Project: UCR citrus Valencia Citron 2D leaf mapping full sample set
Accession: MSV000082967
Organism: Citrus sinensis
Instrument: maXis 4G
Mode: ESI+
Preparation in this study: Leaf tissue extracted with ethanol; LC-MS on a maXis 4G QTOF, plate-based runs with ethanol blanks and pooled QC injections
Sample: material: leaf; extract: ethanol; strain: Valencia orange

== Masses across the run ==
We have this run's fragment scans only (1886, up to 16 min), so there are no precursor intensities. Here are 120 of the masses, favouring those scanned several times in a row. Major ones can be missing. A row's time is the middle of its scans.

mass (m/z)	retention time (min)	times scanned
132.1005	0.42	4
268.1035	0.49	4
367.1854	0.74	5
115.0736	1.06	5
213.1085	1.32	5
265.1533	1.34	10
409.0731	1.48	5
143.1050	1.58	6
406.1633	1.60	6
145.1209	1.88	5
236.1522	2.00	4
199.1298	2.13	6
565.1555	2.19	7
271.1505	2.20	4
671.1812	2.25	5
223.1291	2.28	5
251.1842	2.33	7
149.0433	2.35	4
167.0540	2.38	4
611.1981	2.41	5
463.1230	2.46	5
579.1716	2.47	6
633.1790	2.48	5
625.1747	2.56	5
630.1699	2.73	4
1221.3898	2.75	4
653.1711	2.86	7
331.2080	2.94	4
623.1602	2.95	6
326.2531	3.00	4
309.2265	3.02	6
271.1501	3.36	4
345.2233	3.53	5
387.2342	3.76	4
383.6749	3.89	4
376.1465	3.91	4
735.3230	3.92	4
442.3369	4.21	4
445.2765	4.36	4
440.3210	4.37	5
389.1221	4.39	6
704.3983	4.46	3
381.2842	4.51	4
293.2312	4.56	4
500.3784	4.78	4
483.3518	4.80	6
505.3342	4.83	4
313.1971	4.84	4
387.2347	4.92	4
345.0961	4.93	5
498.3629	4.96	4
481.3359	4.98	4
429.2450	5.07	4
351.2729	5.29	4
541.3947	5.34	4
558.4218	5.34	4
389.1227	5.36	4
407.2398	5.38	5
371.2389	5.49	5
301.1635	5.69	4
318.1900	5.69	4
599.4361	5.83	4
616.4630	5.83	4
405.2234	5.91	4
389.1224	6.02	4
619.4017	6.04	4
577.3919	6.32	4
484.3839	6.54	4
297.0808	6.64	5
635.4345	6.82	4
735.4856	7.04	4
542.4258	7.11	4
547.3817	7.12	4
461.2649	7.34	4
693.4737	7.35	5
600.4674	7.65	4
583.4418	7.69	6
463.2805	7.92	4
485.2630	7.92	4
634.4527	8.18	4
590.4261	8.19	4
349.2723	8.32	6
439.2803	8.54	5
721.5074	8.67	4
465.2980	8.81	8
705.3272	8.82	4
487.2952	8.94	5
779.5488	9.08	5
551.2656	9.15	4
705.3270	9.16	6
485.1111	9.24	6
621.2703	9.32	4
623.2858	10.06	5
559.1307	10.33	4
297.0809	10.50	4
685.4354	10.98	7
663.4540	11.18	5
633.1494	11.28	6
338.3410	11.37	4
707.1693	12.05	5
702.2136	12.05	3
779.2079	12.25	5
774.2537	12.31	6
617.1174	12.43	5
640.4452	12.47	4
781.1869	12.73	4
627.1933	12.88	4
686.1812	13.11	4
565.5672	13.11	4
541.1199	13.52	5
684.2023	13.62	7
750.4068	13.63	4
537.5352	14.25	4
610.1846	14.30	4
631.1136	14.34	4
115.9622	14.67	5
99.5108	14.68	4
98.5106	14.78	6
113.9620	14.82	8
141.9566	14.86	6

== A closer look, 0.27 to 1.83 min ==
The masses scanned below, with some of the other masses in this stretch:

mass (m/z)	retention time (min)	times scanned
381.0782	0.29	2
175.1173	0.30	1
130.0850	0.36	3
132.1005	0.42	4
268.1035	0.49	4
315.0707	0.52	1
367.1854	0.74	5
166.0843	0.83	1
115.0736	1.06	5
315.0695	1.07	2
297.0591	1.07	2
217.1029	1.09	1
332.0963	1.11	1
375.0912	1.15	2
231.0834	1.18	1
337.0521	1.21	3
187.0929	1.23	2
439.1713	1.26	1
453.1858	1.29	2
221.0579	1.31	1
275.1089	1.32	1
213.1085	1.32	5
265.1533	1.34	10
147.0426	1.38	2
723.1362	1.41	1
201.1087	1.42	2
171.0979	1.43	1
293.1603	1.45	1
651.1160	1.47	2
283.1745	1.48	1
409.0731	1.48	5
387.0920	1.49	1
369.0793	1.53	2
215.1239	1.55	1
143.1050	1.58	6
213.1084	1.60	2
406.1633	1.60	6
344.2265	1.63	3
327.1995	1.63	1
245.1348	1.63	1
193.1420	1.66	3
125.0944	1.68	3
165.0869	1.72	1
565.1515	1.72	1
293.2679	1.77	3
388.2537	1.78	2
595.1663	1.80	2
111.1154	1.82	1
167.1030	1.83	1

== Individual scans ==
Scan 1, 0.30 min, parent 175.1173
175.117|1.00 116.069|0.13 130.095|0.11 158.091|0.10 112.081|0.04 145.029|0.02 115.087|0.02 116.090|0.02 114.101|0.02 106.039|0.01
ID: [M+H]+ of C6H14N4O2, probably Arginine, NC(N)=NCCCC(N)C(=O)O. This scan alone may not settle the call.
Chance of each structure for C6H14N4O2 [M+H]+:
72% Arginine, NC(N)=NCCCC(N)C(=O)O
28% not listed
Peak assignments:
m/z 115.087 C5H11N2O+ (CH4N2O lost)
m/z 158.091 C6H12N3O2+ (NH3 lost)
m/z 175.117 C6H15N4O2+ (precursor)

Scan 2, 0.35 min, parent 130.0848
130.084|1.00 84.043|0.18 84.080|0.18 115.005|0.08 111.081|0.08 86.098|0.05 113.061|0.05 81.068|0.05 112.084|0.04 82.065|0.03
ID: Precursor loses CH2O2 to 84.080, C2H6O to 84.043. By mass alone: 84.080 C5H10N+, 82.065 C5H8N+.

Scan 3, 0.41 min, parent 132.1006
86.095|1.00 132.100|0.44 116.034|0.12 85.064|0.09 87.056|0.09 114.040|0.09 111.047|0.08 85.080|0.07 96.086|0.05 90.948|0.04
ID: Tentative composition C6H14NO2+. This scan alone may not settle the call.

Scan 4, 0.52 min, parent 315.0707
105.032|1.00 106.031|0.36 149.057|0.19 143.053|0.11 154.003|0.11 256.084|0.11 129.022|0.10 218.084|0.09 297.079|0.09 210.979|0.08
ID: Ion formula C13H15O9+; adduct and structure open. This scan alone may not settle the call. Much of the strong signal is not assigned to this ion.

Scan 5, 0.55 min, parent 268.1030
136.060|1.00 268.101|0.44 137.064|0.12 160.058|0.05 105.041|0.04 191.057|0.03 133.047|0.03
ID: [M+H]+ of C10H13N5O4, probably Adenosine, Nc1ncnc2c1ncn2C1OC(CO)C(O)C1O.
Chance of each structure for C10H13N5O4 [M+H]+:
76% Adenosine, Nc1ncnc2c1ncn2C1OC(CO)C(O)C1O
24% not listed

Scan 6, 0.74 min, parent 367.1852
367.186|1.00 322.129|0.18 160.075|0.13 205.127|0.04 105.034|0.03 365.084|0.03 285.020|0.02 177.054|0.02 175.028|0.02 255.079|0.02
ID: Ion C18H27N2O6+, likely [M+H]+ of C18H26N2O6; structure open. This scan alone may not settle the call.
Chance of each structure for C18H26N2O6 [M+H]+:
48% CN(C)CCc1c[nH]c2ccc(OC3OC(CO)C(O)C(O)C3O)cc12
17% CN(C)CCc1c[nH]c2cc(OC3OC(CO)C(O)C(O)C3O)ccc12
35% not listed
Peak assignments:
m/z 105.034 C7H5O+
m/z 160.075 C10H10NO+
m/z 177.054 C10H9O3+ (C8H18N2O3 lost)
m/z 322.129 C16H20NO6+ (C2H7N lost)
m/z 367.186 C18H27N2O6+ (precursor)

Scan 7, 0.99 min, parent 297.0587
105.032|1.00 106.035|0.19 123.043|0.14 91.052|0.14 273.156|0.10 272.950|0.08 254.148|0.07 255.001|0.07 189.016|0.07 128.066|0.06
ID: Tentative composition C13H13O8+. This scan alone may not settle the call.
Chance of each structure for C13H12O8 [M+H]+:
7% 2-(2-benzoyloxy-2-oxoethyl)-2-hydroxybutanedioic acid, O=C(O)CC(O)(CC(=O)OC(=O)c1ccccc1)C(=O)O
5% 2-benzoyloxypropane-1,2,3-tricarboxylic acid, O=C(O)CC(CC(=O)O)(OC(=O)c1ccccc1)C(=O)O
88% not listed
Peak assignments:
m/z 105.032 C7H5O+ (C6H8O7 lost)
m/z 123.043 C7H7O2+ (C6H6O6 lost)

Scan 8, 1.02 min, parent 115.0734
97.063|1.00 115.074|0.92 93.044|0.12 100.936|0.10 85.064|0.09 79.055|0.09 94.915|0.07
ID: Ion C6H11O2+, likely [M+H]+ of C6H10O2; structure open.
Peak assignments:
m/z 79.055 C6H7+ (2 H2O lost)
m/z 85.064 C5H9O+ (CH2O lost)
m/z 97.063 C6H9O+ (H2O lost)
m/z 115.074 C6H11O2+ (precursor)

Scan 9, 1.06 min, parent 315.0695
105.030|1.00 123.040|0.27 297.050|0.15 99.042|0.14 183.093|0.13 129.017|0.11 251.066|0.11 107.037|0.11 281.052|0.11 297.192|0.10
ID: Ion formula C13H15O9+; adduct and structure open. This scan alone may not settle the call. Much of the strong signal is not assigned to this ion.

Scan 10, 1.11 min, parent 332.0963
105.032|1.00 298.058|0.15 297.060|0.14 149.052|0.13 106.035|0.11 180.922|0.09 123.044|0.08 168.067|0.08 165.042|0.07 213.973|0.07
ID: Ion C13H18NO9+, likely [M+NH4]+ of C13H14O9; structure open. This scan alone may not settle the call.
Chance of each structure for C13H14O9 [M+NH4]+:
40% 2-benzoyloxy-3,4,5-trihydroxyhexanedioic acid, O=C(OC(C(=O)O)C(O)C(O)C(O)C(=O)O)c1ccccc1
3% O=C(OC(C(O)C(=O)O)C(O)C(O)C(=O)O)c1ccccc1 (in silico)
57% not listed
Peak assignments:
m/z 105.032 C7H5O+
m/z 123.044 C7H7O2+
m/z 297.060 C13H13O8+ (H2O + NH3 lost)

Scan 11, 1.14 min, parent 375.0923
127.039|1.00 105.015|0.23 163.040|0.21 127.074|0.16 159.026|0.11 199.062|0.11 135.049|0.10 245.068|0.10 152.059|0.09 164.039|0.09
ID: Tentative composition C15H19O11+. This scan alone may not settle the call.
Peak assignments:
m/z 127.039 C6H7O3+
m/z 127.074 C7H11O2+

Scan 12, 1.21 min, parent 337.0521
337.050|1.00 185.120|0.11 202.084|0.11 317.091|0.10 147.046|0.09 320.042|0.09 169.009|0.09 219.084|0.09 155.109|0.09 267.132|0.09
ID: Tentative composition C16H15Cl2N2O2+. This scan alone may not settle the call.

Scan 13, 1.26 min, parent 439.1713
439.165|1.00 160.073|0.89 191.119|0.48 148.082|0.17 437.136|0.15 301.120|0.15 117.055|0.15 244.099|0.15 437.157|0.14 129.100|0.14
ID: By mass alone: 117.055 C5H9O3+.

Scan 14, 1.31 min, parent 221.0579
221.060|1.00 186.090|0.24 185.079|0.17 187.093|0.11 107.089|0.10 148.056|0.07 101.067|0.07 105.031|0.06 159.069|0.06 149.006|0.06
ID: Ion formula C10H10ClN4+; adduct and structure open. This scan alone may not settle the call.

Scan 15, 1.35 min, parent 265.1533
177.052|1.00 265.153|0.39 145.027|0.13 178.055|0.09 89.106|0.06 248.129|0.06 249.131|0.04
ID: Ion formula C14H21N2O3+; adduct and structure open. This scan alone may not settle the call. Much of the strong signal is not assigned to this ion.

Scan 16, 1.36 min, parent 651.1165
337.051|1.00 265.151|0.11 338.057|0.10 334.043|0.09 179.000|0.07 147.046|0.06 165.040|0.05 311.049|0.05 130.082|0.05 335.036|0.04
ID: Tentative composition C26H28NaO18+.

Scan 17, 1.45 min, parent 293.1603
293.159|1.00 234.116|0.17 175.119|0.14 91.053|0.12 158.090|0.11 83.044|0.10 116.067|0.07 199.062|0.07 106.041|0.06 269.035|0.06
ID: Ion C14H21N4O3+, likely [M+H]+ of C14H20N4O3; structure open.

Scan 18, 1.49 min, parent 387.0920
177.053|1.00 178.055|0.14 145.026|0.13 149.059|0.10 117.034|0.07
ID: [M+H]+ of C16H18O11, probably O-Feruloylgalactaric acid, COc1cc(C=CC(=O)OC(C(=O)O)C(O)C(O)C(O)C(=O)O)ccc1O. This ion alone may not settle the call.
Peak assignments:
m/z 117.034 C8H5O+
m/z 149.059 C9H9O2+ from *C=Cc1ccc(O)c(OC)c1
m/z 177.053 C10H9O3+ feruloyl acylium

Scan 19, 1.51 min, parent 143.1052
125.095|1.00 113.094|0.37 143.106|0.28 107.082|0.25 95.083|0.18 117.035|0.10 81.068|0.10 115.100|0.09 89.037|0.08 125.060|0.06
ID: Ion C8H15O2+, likely [M+H]+ of C8H14O2; structure open. This scan alone may not settle the call.
Peak assignments:
m/z 125.095 C8H13O+ (H2O lost)
m/z 143.106 C8H15O2+ (precursor)

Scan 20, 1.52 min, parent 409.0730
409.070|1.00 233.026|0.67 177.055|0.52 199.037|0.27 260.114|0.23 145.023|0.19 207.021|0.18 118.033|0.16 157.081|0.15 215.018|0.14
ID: Appears at about the same time as scan 18, and together they fit one molecule, C16H18O11, as [M+H]+ there and [M+Na]+ here. That would make the ion C16H18NaO11+.

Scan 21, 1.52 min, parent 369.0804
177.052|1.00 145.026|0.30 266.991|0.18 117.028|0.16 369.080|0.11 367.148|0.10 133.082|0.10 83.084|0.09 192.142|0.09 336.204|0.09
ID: Tentative composition C16H17O10+. This scan alone may not settle the call. Much of the strong signal is not assigned to this ion.

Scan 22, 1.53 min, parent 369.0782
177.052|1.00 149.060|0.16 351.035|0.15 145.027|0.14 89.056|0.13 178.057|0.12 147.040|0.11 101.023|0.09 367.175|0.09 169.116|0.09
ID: Tentative composition C16H17O10+. This scan alone may not settle the call. Much of the strong signal is not assigned to this ion.

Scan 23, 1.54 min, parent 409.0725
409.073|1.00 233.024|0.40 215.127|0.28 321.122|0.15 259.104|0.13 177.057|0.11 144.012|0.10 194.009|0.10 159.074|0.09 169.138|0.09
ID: Elutes with scan 18, and together they fit one molecule, C16H18O11, as [M+H]+ there and [M+Na]+ here. So this ion is probably C16H18NaO11+.

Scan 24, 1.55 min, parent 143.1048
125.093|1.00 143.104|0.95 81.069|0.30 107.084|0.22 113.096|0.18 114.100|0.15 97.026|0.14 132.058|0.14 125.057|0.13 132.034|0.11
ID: Precursor loses H2O to 125.093, 2 H2O to 107.084.

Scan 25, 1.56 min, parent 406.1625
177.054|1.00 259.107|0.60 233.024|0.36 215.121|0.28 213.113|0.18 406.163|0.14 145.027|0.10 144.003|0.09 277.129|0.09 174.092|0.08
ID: Tentative composition C24H24NO5+. This scan alone may not settle the call.
Peak assignments:
m/z 174.092 C11H12NO+
m/z 177.054 C10H9O3+
m/z 213.113 C11H17O4+ (C13H7NO lost)
m/z 406.163 C24H24NO5+ (precursor)

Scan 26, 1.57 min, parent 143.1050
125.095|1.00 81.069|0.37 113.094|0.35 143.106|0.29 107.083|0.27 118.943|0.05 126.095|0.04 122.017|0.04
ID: Precursor loses H2O to 125.095, CH2O to 113.094, 2 H2O to 107.083.

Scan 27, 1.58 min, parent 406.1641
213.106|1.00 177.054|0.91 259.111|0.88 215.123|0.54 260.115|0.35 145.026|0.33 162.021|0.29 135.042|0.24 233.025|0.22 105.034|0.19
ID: Tentative composition C24H24NO5+. This scan alone may not settle the call. Much of the strong signal is not assigned to this ion.

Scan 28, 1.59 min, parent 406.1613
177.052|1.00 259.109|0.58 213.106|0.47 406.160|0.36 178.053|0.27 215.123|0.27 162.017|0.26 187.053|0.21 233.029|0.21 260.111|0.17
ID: Tentative composition C24H24NO5+. This scan alone may not settle the call. Much of the strong signal is not assigned to this ion.

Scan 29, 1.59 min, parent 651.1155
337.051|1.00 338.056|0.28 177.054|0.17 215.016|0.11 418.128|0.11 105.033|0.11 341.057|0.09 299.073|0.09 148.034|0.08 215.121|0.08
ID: Tentative composition C26H28NaO18+.
Peak assignments:
m/z 105.033 C7H5O+
m/z 177.054 C10H9O3+
m/z 215.016 C6H8NaO7+

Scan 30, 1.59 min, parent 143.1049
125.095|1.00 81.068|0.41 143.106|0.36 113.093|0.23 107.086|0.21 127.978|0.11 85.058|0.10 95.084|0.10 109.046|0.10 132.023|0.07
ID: Precursor loses CH2O to 113.093.

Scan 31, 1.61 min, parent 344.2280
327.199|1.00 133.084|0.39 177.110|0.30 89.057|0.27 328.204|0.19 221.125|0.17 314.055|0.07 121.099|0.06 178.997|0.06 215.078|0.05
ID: Tentative composition C14H34NO8+. This ion alone may not settle the call.
Peak assignments:
m/z 177.110 C8H17O4+
m/z 327.199 C14H31O8+ (NH3 lost)

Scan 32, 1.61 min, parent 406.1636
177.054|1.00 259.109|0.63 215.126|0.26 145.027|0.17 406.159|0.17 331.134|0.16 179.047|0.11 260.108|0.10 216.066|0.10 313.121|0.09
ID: Tentative composition C24H24NO5+.
Peak assignments:
m/z 177.054 C10H9O3+
m/z 216.066 C12H10NO3+ (C12H14O2 lost)
m/z 259.109 C19H15O+ (C5H9NO4 lost)
m/z 260.108 C18H14NO+ (C6H10O4 lost)
m/z 313.121 C22H17O2+ (C2H7NO3 lost)
m/z 331.134 C22H19O3+ (C2H5NO2 lost)

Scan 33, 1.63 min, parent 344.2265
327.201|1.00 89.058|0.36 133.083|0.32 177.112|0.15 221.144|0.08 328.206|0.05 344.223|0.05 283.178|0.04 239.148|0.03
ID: Tentative composition C14H34NO8+. This ion alone may not settle the call.
Peak assignments:
m/z 177.112 C8H17O4+
m/z 327.201 C14H31O8+ (NH3 lost)

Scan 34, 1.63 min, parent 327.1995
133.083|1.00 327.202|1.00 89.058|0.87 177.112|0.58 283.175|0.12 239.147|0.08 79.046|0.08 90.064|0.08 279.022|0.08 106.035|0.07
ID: Ion formula C14H31O8+; adduct and structure open. Likely class: Organooxygen compounds.
Peak assignments:
m/z 89.058 C4H9O2+
m/z 177.112 C8H17O4+ (C6H14O4 lost)
m/z 239.147 C10H23O6+ (C4H8O2 lost)
m/z 283.175 C12H27O7+ (C2H4O lost)
m/z 327.202 C14H31O8+ (precursor)

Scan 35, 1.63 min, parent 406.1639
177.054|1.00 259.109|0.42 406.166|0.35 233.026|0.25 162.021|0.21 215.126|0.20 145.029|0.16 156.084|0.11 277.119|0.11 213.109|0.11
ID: Tentative composition C24H24NO5+. This scan alone may not settle the call.
Peak assignments:
m/z 145.029 C9H5O2+
m/z 177.054 C10H9O3+
m/z 259.109 C19H15O+ (C5H9NO4 lost)
m/z 406.166 C24H24NO5+ (precursor)

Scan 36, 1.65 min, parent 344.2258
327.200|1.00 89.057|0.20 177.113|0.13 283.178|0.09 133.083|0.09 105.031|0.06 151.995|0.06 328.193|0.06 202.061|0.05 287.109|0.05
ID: [M+NH4]+ of C14H30O8, probably heptaethylene glycol, OCCOCCOCCOCCOCCOCCOCCO. Likely class: Organooxygen compounds. This scan alone may not settle the call.
Chance of each structure for C14H30O8 [M+NH4]+:
89% heptaethylene glycol, OCCOCCOCCOCCOCCOCCOCCO
11% not listed
Peak assignments:
m/z 327.200 C14H31O8+ (NH3 lost)
m/z 328.193 C13H30NO8+ (CH4 lost)

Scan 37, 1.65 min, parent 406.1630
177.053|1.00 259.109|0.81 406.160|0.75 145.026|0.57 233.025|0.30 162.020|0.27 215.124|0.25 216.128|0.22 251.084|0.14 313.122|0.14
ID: Tentative composition C24H24NO5+. This scan alone may not settle the call.

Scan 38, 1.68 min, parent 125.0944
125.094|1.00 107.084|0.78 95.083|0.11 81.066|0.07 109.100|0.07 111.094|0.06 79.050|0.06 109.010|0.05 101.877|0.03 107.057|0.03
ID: Precursor loses H2O to 107.084, CH2O to 95.083.

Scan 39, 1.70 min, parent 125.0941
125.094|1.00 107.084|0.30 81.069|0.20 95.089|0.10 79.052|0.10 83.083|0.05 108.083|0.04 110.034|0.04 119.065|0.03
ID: Precursor loses H2O to 107.084, C2H2O to 83.083, C2H6O to 79.052.

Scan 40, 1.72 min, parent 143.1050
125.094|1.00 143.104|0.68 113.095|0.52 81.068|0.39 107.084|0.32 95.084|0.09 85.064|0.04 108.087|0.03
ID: Precursor loses H2O to 125.094, CH2O to 113.095, 2 H2O to 107.084.

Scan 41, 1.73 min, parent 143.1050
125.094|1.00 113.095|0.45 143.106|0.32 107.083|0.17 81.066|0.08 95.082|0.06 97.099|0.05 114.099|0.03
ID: Precursor loses H2O to 125.094, CH2O to 113.095, 2 H2O to 107.083.

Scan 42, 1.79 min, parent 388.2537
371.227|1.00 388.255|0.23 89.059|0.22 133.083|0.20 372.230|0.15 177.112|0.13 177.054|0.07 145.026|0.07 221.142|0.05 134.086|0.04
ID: [M+NH4]+ of C16H34O9, probably Octaethylene glycol, OCCOCCOCCOCCOCCOCCOCCOCCO. This scan alone may not settle the call.
Chance of each structure for C16H34O9 [M+NH4]+:
85% Octaethylene glycol, OCCOCCOCCOCCOCCOCCOCCOCCO
15% not listed
Peak assignments:
m/z 89.059 C4H9O2+ from *CCOCCO
m/z 177.054 C10H9O3+
m/z 177.112 C8H17O4+ from *CCOCCOCCOCCO
m/z 371.227 C16H35O9+ (NH3 lost)
m/z 388.255 C16H38NO9+ (precursor)

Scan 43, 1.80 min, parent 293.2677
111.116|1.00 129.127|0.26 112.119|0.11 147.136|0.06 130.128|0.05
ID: Ion formula C16H37O4+; adduct and structure open.
Chance of each structure for C8H18O2 [2M+H]+:
16% 1,8-Octanediol, OCCCCCCCCO
4% 1,2-Octanediol, CCCCCCC(O)CO
80% not listed
Peak assignments:
m/z 111.116 C8H15+
m/z 129.127 C8H17O+
m/z 147.136 C8H19O2+ (C8H18O2 lost)

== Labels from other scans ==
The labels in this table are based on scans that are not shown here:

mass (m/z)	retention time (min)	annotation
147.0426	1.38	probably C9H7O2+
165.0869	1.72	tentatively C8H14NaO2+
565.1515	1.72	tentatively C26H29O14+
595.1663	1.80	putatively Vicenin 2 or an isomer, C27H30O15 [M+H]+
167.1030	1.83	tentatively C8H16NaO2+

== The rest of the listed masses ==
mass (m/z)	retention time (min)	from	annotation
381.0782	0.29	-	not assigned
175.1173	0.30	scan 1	likely Arginine, C6H14N4O2 [M+H]+
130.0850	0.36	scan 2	not assigned
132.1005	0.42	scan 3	tentatively C6H14NO2+
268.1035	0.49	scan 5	likely Adenosine, C10H13N5O4 [M+H]+
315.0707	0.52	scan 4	probably C13H15O9+ (the spectrum may be mixed)
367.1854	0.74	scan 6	probably C18H26N2O6 [M+H]+
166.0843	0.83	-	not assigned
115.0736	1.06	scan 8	probably C6H10O2 [M+H]+
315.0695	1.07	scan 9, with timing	probably [M+H]+ of the molecule that gives 332.0963 (C13H14O9)
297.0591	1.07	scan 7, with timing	probably [M+H-H2O]+ of the molecule that gives 332.0963 (C13H14O9)
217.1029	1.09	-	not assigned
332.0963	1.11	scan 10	probably C13H14O9 [M+NH4]+
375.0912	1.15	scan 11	tentatively C15H19O11+
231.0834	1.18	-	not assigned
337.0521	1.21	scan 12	tentatively C16H15Cl2N2O2+
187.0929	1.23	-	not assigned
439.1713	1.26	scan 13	not assigned
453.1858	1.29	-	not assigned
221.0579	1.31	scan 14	probably C10H10ClN4+
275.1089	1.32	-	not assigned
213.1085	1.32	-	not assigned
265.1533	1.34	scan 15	probably C14H21N2O3+ (the spectrum may be mixed)
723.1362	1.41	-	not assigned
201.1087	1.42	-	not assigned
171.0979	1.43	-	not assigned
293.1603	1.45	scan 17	probably C14H20N4O3 [M+H]+
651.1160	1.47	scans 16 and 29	tentatively C26H28NaO18+
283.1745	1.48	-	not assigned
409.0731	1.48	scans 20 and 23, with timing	probably [M+Na]+ of the molecule that gives 387.0920 (likely O-Feruloylgalactaric acid)
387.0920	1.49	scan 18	likely O-Feruloylgalactaric acid, C16H18O11 [M+H]+
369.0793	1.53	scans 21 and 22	tentatively C16H17O10+ (the spectrum may be mixed)
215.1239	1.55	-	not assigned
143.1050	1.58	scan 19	probably C8H14O2 [M+H]+
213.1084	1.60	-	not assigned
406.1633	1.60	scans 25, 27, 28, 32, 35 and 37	tentatively C24H24NO5+
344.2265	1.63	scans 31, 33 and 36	likely heptaethylene glycol, C14H30O8 [M+NH4]+, usually a lab contaminant
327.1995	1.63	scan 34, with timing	probably [M+H]+ of the molecule that gives 344.2265 (likely heptaethylene glycol), usually a lab contaminant
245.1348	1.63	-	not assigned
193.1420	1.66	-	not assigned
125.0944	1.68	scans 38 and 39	not assigned
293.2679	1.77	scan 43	C16H37O4+
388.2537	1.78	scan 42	likely Octaethylene glycol, C16H34O9 [M+NH4]+, usually a lab contaminant
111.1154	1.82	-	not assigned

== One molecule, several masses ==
- At 1.11 min, 3 masses probably come from one molecule, C13H14O9: 332.0963 [M+NH4]+, 315.0695 [M+H]+ and 297.0591 [M+H-H2O]+.
- At 1.49 min, 2 masses probably come from one molecule, likely O-Feruloylgalactaric acid (C16H18O11): 387.0920 [M+H]+ and 409.0731 [M+Na]+.
- At 1.63 min, 2 masses probably come from one molecule, likely heptaethylene glycol (C14H30O8), usually a lab contaminant: 344.2265 [M+NH4]+ and 327.1995 [M+H]+.